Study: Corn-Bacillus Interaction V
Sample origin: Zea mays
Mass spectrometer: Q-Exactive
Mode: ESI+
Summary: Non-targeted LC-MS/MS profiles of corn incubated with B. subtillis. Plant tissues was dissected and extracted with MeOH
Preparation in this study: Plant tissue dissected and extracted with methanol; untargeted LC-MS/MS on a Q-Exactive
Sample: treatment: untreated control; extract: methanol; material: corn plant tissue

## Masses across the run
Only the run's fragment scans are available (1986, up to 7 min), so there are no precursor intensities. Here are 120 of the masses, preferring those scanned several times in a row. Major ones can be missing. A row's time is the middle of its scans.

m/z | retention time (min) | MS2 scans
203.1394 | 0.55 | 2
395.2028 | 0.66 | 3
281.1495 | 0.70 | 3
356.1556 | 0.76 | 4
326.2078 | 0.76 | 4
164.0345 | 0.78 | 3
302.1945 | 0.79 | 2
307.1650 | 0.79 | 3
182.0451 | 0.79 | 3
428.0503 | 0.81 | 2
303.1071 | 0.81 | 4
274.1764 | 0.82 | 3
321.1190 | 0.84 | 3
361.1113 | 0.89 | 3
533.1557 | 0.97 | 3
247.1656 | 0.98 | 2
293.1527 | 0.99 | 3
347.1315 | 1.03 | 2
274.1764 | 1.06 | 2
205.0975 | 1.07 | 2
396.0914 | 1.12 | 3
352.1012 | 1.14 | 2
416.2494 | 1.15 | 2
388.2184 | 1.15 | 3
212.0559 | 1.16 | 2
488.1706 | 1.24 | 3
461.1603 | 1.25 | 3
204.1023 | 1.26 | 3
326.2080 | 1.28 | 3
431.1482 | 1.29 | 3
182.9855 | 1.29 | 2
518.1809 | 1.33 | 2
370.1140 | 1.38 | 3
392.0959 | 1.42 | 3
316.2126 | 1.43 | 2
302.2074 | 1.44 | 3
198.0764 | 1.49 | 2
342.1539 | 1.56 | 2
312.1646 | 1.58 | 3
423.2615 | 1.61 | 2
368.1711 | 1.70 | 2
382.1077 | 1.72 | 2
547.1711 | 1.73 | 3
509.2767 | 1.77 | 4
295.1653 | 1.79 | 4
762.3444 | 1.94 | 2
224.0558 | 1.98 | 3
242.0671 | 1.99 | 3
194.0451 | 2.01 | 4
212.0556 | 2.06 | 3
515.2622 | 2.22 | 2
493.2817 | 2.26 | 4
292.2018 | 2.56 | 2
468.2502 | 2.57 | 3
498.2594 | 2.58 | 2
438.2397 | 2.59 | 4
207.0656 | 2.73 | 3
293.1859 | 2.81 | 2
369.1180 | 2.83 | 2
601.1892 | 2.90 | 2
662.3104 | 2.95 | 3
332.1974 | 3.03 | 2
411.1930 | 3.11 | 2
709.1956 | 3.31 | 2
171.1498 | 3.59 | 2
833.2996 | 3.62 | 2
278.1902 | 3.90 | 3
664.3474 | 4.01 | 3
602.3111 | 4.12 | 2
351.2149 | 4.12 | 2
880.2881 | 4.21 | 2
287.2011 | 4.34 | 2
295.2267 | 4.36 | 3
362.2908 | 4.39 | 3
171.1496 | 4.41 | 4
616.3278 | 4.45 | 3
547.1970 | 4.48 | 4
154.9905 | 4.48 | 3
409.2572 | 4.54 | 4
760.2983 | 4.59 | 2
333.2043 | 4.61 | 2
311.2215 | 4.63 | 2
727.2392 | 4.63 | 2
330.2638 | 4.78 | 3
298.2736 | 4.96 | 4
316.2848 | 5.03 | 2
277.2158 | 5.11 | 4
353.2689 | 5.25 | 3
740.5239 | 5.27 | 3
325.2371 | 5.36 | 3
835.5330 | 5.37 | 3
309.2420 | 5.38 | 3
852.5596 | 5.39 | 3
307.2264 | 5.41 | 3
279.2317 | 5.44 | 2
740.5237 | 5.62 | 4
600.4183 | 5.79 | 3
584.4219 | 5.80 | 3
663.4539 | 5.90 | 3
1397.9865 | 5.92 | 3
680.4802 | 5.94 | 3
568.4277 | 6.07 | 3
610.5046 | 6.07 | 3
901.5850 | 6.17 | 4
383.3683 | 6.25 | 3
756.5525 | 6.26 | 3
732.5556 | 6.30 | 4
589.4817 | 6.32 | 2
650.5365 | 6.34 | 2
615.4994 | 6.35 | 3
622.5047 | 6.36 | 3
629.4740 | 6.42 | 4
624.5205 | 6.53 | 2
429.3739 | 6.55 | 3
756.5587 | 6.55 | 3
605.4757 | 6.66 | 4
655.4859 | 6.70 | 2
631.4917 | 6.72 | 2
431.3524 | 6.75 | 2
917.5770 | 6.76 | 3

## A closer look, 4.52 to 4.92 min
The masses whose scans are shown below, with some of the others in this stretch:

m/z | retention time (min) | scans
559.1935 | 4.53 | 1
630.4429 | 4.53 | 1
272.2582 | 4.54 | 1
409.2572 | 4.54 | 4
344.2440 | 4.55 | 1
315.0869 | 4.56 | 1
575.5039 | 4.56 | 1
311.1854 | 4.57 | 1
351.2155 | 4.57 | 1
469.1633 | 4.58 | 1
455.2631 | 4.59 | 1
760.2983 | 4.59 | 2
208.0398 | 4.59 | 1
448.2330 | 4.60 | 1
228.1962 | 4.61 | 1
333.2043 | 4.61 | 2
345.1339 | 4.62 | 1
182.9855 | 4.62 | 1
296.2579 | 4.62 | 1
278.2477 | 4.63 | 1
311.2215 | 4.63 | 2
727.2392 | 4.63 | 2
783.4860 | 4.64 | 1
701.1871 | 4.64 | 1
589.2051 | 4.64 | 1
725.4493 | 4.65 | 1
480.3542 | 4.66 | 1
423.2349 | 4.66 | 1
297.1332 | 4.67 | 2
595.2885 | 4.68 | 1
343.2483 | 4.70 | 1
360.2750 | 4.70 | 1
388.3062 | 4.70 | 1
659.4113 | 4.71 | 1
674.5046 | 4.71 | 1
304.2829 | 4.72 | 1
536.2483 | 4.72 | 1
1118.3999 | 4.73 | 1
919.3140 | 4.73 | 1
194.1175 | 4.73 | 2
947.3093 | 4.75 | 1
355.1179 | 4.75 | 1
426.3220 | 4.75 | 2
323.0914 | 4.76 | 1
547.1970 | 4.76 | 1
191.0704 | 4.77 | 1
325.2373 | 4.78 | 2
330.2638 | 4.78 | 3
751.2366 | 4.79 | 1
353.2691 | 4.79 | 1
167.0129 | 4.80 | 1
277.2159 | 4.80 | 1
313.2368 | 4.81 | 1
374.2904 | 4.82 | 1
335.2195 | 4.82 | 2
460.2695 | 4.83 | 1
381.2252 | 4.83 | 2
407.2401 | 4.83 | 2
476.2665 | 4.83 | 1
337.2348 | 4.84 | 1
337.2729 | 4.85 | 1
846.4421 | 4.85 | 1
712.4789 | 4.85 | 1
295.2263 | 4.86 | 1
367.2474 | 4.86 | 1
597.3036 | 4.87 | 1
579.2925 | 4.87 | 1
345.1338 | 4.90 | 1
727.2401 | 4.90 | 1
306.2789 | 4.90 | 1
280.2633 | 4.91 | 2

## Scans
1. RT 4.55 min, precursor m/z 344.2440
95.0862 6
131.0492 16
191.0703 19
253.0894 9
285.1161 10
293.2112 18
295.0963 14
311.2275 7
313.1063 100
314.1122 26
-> Composition C18H34NO5+; not identified further. A better scan would help confirm this. Some main peaks are unassigned, so the spectrum may be mixed.

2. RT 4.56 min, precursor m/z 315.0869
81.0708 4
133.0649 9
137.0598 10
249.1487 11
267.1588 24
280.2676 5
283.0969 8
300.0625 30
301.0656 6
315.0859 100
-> Likely formula C17H14O6 ([M+H]+, ion C17H15O6+).

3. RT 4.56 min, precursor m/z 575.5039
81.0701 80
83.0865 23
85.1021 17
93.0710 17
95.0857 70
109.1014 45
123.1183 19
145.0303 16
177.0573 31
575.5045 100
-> Fragments with one fitting formula: 109.1014 C8H13+, 95.0857 C7H11+, 85.1021 C6H13+, 83.0865 C6H11+, 81.0701 C6H9+.

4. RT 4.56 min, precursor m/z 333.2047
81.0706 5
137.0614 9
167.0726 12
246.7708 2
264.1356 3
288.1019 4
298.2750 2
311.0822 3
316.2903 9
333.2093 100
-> Fragments with one fitting formula: 81.0706 C6H9+.

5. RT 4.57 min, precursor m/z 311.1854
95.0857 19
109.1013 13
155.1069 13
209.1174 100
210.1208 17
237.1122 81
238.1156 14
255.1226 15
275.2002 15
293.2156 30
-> Likely formula C17H26O5 ([M+H]+, ion C17H27O5+).
Fragment ions: 95.0857 = C7H11+ | 109.1013 = C8H13+ | 155.1069 = C9H15O2+ | 209.1174 = C12H17O3+ | 237.1122 = C13H17O4+ (C4H10O lost) | 255.1226 = C13H19O5+ (C4H8 lost)

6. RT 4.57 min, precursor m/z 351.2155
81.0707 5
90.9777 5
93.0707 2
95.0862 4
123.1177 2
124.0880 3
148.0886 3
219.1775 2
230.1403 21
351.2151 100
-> Tentative composition C20H31O5+. This ion alone may not settle the call.

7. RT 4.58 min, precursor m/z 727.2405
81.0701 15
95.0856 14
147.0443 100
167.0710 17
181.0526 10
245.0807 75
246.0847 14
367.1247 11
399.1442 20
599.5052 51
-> Likely formula C40H38O13 ([M+H]+, ion C40H39O13+).
Possible structures for C40H38O13 [M+H]+ (probability): COc1cc(C2OC(c3cc(OC)c(O)c(OC)c3)C(COC(=O)C=Cc3ccc(O)cc3)C2COC(=O)C=Cc2ccc(O)cc2)cc(C=O)c1O, p=10% | other, p=90%
Fragment ions: 81.0701 = C6H9+ | 95.0856 = C7H11+ | 147.0443 = C9H7O2+ | 167.0710 = C9H11O3+ | 245.0807 = C14H13O4+ | 367.1247 = C14H23O11+ | 399.1442 = C22H23O7+

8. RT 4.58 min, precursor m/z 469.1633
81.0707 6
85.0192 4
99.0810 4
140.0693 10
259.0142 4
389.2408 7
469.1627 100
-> Composition C24H30KO7+; not identified further. This ion alone may not settle the call.

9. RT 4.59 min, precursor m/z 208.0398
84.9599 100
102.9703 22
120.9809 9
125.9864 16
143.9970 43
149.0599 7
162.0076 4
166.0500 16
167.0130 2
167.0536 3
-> Likely calcium adduct ion: CaC7H10N3O2+.

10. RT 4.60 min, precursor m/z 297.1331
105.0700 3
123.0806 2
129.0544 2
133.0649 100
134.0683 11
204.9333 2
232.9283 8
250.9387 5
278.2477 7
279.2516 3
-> Likely formula C15H20O6 ([M+H]+, ion C15H21O6+).
Fragment ions: 133.0649 = C9H9O+

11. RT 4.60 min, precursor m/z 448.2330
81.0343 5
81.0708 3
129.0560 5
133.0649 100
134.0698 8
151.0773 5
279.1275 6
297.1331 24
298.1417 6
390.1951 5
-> Likely formula C24H30O7 ([M+NH4]+, ion C24H34NO7+).
Fragment ions: 81.0343 = C5H5O+ | 133.0649 = C9H9O+ | 297.1331 = C15H21O6+

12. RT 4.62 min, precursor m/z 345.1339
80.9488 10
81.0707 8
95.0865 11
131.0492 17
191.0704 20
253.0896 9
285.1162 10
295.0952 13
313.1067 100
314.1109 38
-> Composition C19H21O6+; not identified further. A better scan would help confirm this.
Fragment ions: 81.0707 = C6H9+ | 95.0865 = C7H11+ | 131.0492 = C9H7O+ | 191.0704 = C11H11O3+ | 295.0952 = C18H15O4+ | 313.1067 = C18H17O5+ (CH4O lost)

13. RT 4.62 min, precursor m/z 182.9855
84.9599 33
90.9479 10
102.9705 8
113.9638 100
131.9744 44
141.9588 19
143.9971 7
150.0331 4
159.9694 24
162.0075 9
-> Likely inorganic or metal-containing ion.

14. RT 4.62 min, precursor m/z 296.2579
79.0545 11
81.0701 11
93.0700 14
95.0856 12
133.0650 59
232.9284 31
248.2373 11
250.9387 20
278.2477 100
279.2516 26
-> A weak lead: SPB 18:3;O2, C18H33NO2, [M+H]+.
Fragment ions: 79.0545 = C6H7+ | 81.0701 = C6H9+ | 93.0700 = C7H9+ | 95.0856 = C7H11+ | 133.0650 = C9H9O+ | 248.2373 = C17H30N+ (CH4O2 lost) | 278.2477 = C18H32NO+ (H2O lost)

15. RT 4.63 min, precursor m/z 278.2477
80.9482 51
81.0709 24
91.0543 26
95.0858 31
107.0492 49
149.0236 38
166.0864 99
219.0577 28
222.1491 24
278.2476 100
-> Appears at about the same time as scan 14, and the two masses fit one molecule, C18H33NO2, as [M+H]+ there and [M+H-H2O]+ here. That would make the ion C18H32NO+.

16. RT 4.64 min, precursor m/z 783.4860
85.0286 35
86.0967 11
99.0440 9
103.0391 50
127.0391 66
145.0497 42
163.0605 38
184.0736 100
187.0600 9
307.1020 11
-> Fragments with one fitting formula: 127.0391 C6H7O3+, 103.0391 C4H7O3+, 86.0967 C5H12N+, 85.0286 C4H5O2+.

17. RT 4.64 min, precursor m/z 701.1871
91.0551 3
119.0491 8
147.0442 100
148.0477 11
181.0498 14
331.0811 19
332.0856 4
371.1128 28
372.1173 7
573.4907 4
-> Ranked ion formulas (unconfirmed): C29H37N2O16S+, score 0.49.

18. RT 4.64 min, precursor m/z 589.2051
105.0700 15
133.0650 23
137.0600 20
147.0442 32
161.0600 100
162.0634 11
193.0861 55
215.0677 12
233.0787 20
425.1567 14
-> Tentative composition C31H34NaO10+.
Fragment ions: 105.0700 = C8H9+ | 133.0650 = C9H9O+ | 137.0600 = C8H9O2+ | 147.0442 = C9H7O2+ | 161.0600 = C10H9O2+ | 193.0861 = C11H13O3+ | 215.0677 = C11H12NaO3+ | 233.0787 = C11H14NaO4+ | 425.1567 = C22H26NaO7+

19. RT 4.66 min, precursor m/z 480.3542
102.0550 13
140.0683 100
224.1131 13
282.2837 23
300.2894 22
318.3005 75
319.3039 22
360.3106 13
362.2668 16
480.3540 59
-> Composition C24H50NO8+; not identified further. A better scan would help confirm this.

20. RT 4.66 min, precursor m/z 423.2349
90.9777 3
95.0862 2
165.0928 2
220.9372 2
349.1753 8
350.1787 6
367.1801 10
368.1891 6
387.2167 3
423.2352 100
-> Fragments with one fitting formula: 95.0862 C7H11+.

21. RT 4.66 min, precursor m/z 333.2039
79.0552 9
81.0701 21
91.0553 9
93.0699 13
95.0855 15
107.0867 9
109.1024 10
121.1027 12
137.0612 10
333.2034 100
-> Tentative composition C18H30NaO4+. A better scan would help confirm this.
Fragment ions: 79.0552 = C6H7+ | 81.0701 = C6H9+ | 91.0553 = C7H7+ | 93.0699 = C7H9+ | 95.0855 = C7H11+ | 333.2034 = C18H30NaO4+ precursor

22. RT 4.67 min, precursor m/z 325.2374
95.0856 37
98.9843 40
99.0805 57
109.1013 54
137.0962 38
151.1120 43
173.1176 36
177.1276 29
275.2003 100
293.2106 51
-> A weak lead: FA 18:3;O2 methyl ester, C19H32O4, [M+H]+.
Fragment ions: 95.0856 = C7H11+ | 99.0805 = C6H11O+ | 109.1013 = C8H13+ | 137.0962 = C9H13O+ | 151.1120 = C10H15O+ | 173.1176 = C9H17O3+ | 177.1276 = C12H17O+ | 275.2003 = C18H27O2+ | 293.2106 = C18H29O3+ (CH4O lost)

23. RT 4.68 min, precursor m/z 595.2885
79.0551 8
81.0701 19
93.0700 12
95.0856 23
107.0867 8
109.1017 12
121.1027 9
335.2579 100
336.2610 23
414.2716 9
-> Probably LPI 18:3, C27H47O12P, as [M+H]+.
Fragment ions: 79.0551 = C6H7+ | 81.0701 = C6H9+ | 93.0700 = C7H9+ | 95.0856 = C7H11+ | 109.1017 = C8H13+ | 335.2579 = C21H35O3+

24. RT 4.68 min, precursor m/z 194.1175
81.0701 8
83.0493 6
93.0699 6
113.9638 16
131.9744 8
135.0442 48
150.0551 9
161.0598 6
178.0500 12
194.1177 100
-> Tentative composition C11H16NO2+.
Fragment ions: 81.0701 = C6H9+ | 83.0493 = C5H7O+ | 93.0699 = C7H9+ | 135.0442 = C8H7O2+ (C3H9N lost) | 150.0551 = C8H8NO2+ (C3H8 lost) | 194.1177 = C11H16NO2+ precursor

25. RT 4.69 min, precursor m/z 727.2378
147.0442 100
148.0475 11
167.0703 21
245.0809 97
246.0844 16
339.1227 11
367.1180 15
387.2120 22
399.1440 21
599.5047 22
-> Likely formula C40H38O13 ([M+H]+, ion C40H39O13+).
Possible structures for C40H38O13 [M+H]+ (probability): COc1cc(C2OC(c3cc(OC)c(O)c(OC)c3)C(COC(=O)C=Cc3ccc(O)cc3)C2COC(=O)C=Cc2ccc(O)cc2)cc(C=O)c1O, p=10% | other, p=90%
Fragment ions: 147.0442 = C9H7O2+ | 167.0703 = C9H11O3+ | 245.0809 = C14H13O4+ | 339.1227 = C20H19O5+ | 367.1180 = C21H19O6+ | 387.2120 = C30H27+ | 399.1440 = C22H23O7+

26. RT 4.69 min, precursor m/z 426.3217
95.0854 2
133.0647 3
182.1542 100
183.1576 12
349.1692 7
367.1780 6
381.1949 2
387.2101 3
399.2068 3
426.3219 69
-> Tentative composition C24H44NO5+. This ion alone may not settle the call.
Fragment ions: 182.1542 = C11H20NO+ | 426.3219 = C24H44NO5+ precursor

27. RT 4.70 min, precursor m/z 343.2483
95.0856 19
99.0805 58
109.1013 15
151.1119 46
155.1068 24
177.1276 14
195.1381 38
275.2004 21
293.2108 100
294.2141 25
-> A weak lead: FA 18:2;O3 methyl ester, C19H34O5, [M+H]+.
Fragment ions: 95.0856 = C7H11+ | 99.0805 = C6H11O+ | 109.1013 = C8H13+ | 151.1119 = C10H15O+ | 155.1068 = C9H15O2+ | 177.1276 = C12H17O+ | 195.1381 = C12H19O2+ | 275.2004 = C18H27O2+ | 293.2108 = C18H29O3+

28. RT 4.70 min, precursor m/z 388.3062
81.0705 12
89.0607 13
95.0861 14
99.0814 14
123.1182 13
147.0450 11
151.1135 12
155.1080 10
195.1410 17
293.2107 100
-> Likely formula C21H38O5 ([M+NH4]+, ion C21H42NO5+).
Possible structures for C21H38O5 [M+NH4]+ (probability): CCC1OC(=O)C(C)C(O)C(C)CC(C)CC(C)C(=O)C(C)C(O)C1C, p=8% | CCC1CC(O)C(C)C(=O)C(C)CC(C)C(C)C(C)C(O)C(C)C(=O)O1, p=4% | CCCC1OC(=O)C(C)C(O)C(C)CC(C)CCC(=O)C(C)C(O)C1C, p=3% | other, p=85%
Fragment ions: 81.0705 = C6H9+ | 95.0861 = C7H11+ | 99.0814 = C6H11O+ | 147.0450 = C9H7O2+ | 293.2107 = C18H29O3+

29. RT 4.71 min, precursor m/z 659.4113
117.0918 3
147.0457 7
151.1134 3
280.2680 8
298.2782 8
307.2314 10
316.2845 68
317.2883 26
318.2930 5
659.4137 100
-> Tentative composition C36H60NaO9+. This ion alone may not settle the call. Some main peaks are unassigned, so the spectrum may be mixed.

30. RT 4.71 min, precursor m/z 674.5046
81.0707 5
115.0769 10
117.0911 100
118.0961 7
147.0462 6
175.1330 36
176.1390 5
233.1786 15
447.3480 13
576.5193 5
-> [M+NH4]+ of C33H68O12; best candidate, uncertain: PPG (11), CC(O)COC(C)COC(C)COC(C)COC(C)COC(C)COC(C)COC(C)COC(C)COC(C)COC(C)CO.
Possible structures for C33H68O12 [M+NH4]+ (probability): PPG (11), CC(O)COC(C)COC(C)COC(C)COC(C)COC(C)COC(C)COC(C)COC(C)COC(C)COC(C)CO, p=69% | other, p=31%
Fragment ions: 81.0707 = C6H9+ | 117.0911 = C6H13O2+ | 175.1330 = C9H19O3+ | 233.1786 = C15H23NO+•

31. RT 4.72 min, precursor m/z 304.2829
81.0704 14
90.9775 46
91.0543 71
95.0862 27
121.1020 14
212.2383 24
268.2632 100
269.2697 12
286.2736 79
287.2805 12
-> Losses from the precursor: H2O to 286.2736. Fragments with one fitting formula: 95.0862 C7H11+, 91.0543 C7H7+, 81.0704 C6H9+. Commonly read as 91.0543 (benzyl or tropylium), though other structures fit.

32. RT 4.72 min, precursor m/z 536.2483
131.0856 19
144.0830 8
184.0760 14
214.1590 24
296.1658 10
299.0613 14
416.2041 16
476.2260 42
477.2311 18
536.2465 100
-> Losses from the precursor: C2H4O2 to 476.2260. Fragments with one fitting formula: 131.0856 C10H11+.

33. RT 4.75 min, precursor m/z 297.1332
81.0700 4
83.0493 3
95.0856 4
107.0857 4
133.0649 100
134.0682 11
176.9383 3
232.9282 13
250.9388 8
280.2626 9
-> Likely formula C15H20O6 ([M+H]+, ion C15H21O6+).
Fragment ions: 95.0856 = C7H11+ | 133.0649 = C9H9O+

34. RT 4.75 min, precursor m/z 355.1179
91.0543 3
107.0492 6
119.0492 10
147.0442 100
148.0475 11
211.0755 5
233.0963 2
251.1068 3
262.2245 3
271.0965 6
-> Likely formula C20H18O6 ([M+H]+, ion C20H19O6+).
Fragment ions: 107.0492 = C7H7O+ | 119.0492 = C8H7O+ | 147.0442 = C9H7O2+ | 211.0755 = C14H11O2+ | 271.0965 = C16H15O4+ (C4H4O2 lost)

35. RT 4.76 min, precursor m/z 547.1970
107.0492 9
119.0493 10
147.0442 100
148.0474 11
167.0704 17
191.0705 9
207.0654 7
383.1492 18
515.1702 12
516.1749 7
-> Likely formula C31H30O9 ([M+H]+, ion C31H31O9+).
Fragment ions: 107.0492 = C7H7O+ | 119.0493 = C8H7O+ | 147.0442 = C9H7O2+ | 167.0704 = C9H11O3+ | 191.0705 = C11H11O3+ | 207.0654 = C11H11O4+ | 383.1492 = C22H23O6+ | 515.1702 = C30H27O8+ (CH4O lost)

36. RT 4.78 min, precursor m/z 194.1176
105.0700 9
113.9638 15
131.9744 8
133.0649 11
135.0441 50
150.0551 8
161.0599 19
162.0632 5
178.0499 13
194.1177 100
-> Likely formula C11H15NO2 ([M+H]+, ion C11H16NO2+).
Fragment ions: 105.0700 = C8H9+ (C3H7NO2 lost) | 133.0649 = C9H9O+ (C2H7NO lost) | 135.0441 = C8H7O2+ (C3H9N lost) | 150.0551 = C8H8NO2+ (C3H8 lost) | 194.1177 = C11H16NO2+ precursor

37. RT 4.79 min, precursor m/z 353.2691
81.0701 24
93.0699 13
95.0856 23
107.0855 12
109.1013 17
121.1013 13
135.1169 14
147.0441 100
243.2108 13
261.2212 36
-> Likely formula C21H36O4 ([M+H]+, ion C21H37O4+).
Fragment ions: 81.0701 = C6H9+ | 93.0699 = C7H9+ | 95.0856 = C7H11+ | 107.0855 = C8H11+ | 109.1013 = C8H13+ | 121.1013 = C9H13+ | 135.1169 = C10H15+ | 147.0441 = C9H7O2+ | 243.2108 = C18H27+ | 261.2212 = C18H29O+ (C3H8O3 lost)

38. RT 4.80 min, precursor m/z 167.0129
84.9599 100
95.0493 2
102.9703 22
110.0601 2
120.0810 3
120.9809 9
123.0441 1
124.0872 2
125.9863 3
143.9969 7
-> Likely calcium adduct ion: CaC5H7N2O2+.

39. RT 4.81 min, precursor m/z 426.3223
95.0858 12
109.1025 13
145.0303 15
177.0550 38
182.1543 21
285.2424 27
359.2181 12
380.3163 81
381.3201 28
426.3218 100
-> Losses from the precursor: CH2O2 to 380.3163. Fragments with one fitting formula: 95.0858 C7H11+.

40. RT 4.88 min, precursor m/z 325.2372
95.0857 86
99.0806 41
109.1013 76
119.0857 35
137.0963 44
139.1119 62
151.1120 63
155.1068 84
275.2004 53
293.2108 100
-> Elutes with scan 27, and the two masses fit one molecule, C19H34O5, as [M+H]+ there and [M+H-H2O]+ here. Going by this scan only: A weak lead: FA 18:3;O2 methyl ester, C19H32O4, [M+H]+.
Fragment ions: 95.0857 = C7H11+ | 99.0806 = C6H11O+ | 109.1013 = C8H13+ | 119.0857 = C9H11+ | 137.0963 = C9H13O+ | 139.1119 = C9H15O+ | 151.1120 = C10H15O+ | 155.1068 = C9H15O2+ | 275.2004 = C18H27O2+ | 293.2108 = C18H29O3+ (CH4O lost)

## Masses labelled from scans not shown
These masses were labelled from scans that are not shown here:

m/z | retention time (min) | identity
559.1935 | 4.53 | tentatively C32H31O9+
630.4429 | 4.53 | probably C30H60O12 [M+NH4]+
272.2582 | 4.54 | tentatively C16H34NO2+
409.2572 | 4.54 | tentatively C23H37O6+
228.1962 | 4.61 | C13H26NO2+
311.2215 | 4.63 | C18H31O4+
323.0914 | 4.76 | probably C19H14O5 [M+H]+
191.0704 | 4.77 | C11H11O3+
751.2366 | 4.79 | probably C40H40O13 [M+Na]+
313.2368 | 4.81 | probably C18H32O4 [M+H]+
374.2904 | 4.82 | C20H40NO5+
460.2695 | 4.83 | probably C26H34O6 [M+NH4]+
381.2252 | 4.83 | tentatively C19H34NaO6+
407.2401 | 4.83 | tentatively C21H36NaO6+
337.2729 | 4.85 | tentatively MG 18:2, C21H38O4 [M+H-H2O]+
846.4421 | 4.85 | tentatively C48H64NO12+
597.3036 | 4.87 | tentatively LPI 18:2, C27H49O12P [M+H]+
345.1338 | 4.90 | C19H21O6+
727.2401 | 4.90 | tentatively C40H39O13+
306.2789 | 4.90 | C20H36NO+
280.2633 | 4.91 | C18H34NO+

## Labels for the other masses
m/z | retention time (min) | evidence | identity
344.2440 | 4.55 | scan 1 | probably C18H34NO5+ (the spectrum may be mixed)
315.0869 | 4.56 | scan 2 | probably C17H14O6 [M+H]+
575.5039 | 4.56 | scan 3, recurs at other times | unknown (perhaps background, or a peak's tail)
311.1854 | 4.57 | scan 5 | probably C17H26O5 [M+H]+
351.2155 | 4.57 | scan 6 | tentatively C20H31O5+
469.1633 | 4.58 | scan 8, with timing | probably [M+K]+ of the molecule that gives 448.2330 (C24H30O7)
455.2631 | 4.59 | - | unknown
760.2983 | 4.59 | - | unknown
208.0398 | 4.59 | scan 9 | probably a calcium adduct ion
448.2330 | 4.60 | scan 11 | probably C24H30O7 [M+NH4]+
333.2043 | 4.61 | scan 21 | tentatively C18H30NaO4+
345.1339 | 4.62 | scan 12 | probably C19H21O6+
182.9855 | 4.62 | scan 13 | probably an inorganic or metal-containing ion
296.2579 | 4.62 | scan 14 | tentatively SPB 18:3;O2, C18H33NO2 [M+H]+
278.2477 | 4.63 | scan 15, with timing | probably [M+H-H2O]+ of the molecule that gives 296.2579 (tentatively SPB 18:3;O2)
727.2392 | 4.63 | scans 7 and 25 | probably C40H38O13 [M+H]+
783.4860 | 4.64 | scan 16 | unknown
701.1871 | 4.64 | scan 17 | unknown
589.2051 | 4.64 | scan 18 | tentatively C31H34NaO10+
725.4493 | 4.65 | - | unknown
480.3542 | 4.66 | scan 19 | probably C24H50NO8+
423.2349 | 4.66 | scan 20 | unknown
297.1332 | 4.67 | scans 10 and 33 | probably C15H20O6 [M+H]+
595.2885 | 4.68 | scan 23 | likely LPI 18:3, C27H47O12P [M+H]+
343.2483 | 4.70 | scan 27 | tentatively FA 18:2;O3 methyl ester, C19H34O5 [M+H]+
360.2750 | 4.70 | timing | probably [M+NH4]+ of the molecule that gives 343.2483 (tentatively FA 18:2;O3 methyl ester)
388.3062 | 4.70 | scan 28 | probably C21H38O5 [M+NH4]+
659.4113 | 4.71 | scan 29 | tentatively C36H60NaO9+ (the spectrum may be mixed)
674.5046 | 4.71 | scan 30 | tentatively PPG (11), C33H68O12 [M+NH4]+, usually a lab contaminant
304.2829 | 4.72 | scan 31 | unknown
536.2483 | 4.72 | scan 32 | unknown
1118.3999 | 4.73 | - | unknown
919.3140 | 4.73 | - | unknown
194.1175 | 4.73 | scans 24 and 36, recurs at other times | probably C11H15NO2 [M+H]+ (perhaps background, or a peak's tail)
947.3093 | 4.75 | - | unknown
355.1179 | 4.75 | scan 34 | probably C20H18O6 [M+H]+
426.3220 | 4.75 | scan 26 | tentatively C24H44NO5+
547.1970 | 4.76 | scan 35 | probably C31H30O9 [M+H]+
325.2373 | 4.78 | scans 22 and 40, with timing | tentatively FA 18:3;O2 methyl ester, C19H32O4 [M+H]+, though it may just be [M+H-H2O]+ of the molecule that gives 343.2483 (tentatively FA 18:2;O3 methyl ester)
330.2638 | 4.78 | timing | probably [M+NH4]+ of the molecule that gives 313.2368 (C18H32O4)
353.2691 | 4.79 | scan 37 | probably C21H36O4 [M+H]+
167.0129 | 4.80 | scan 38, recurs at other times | probably a calcium adduct ion (perhaps background, or a peak's tail)
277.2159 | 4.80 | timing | probably [M+H-2H2O]+ of the molecule that gives 313.2368 (C18H32O4)
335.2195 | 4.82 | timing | probably [M+Na]+ of the molecule that gives 313.2368 (C18H32O4)
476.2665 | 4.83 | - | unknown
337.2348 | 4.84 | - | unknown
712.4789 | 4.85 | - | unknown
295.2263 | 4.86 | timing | probably [M+H-H2O]+ of the molecule that gives 313.2368 (C18H32O4)
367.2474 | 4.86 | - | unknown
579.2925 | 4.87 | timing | probably [M+H-H2O]+ of the molecule that gives 597.3036 (tentatively LPI 18:2)

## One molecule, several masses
- At 4.60 min, 2 masses probably come from one molecule, C24H30O7: 448.2330 [M+NH4]+ and 469.1633 [M+K]+.
- At 4.62 min, 2 masses probably come from one molecule, tentatively SPB 18:3;O2 (C18H33NO2): 296.2579 [M+H]+ and 278.2477 [M+H-H2O]+.
- At 4.70 min, 2 masses probably come from one molecule, tentatively FA 18:2;O3 methyl ester (C19H34O5): 343.2483 [M+H]+ and 360.2750 [M+NH4]+.
- At 4.81 min, 5 masses probably come from one molecule, C18H32O4: 313.2368 [M+H]+, 335.2195 [M+Na]+, 330.2638 [M+NH4]+, 295.2263 [M+H-H2O]+ and 277.2159 [M+H-2H2O]+.
- At 4.87 min, 2 masses probably come from one molecule, tentatively LPI 18:2 (C27H49O12P): 597.3036 [M+H]+ and 579.2925 [M+H-H2O]+.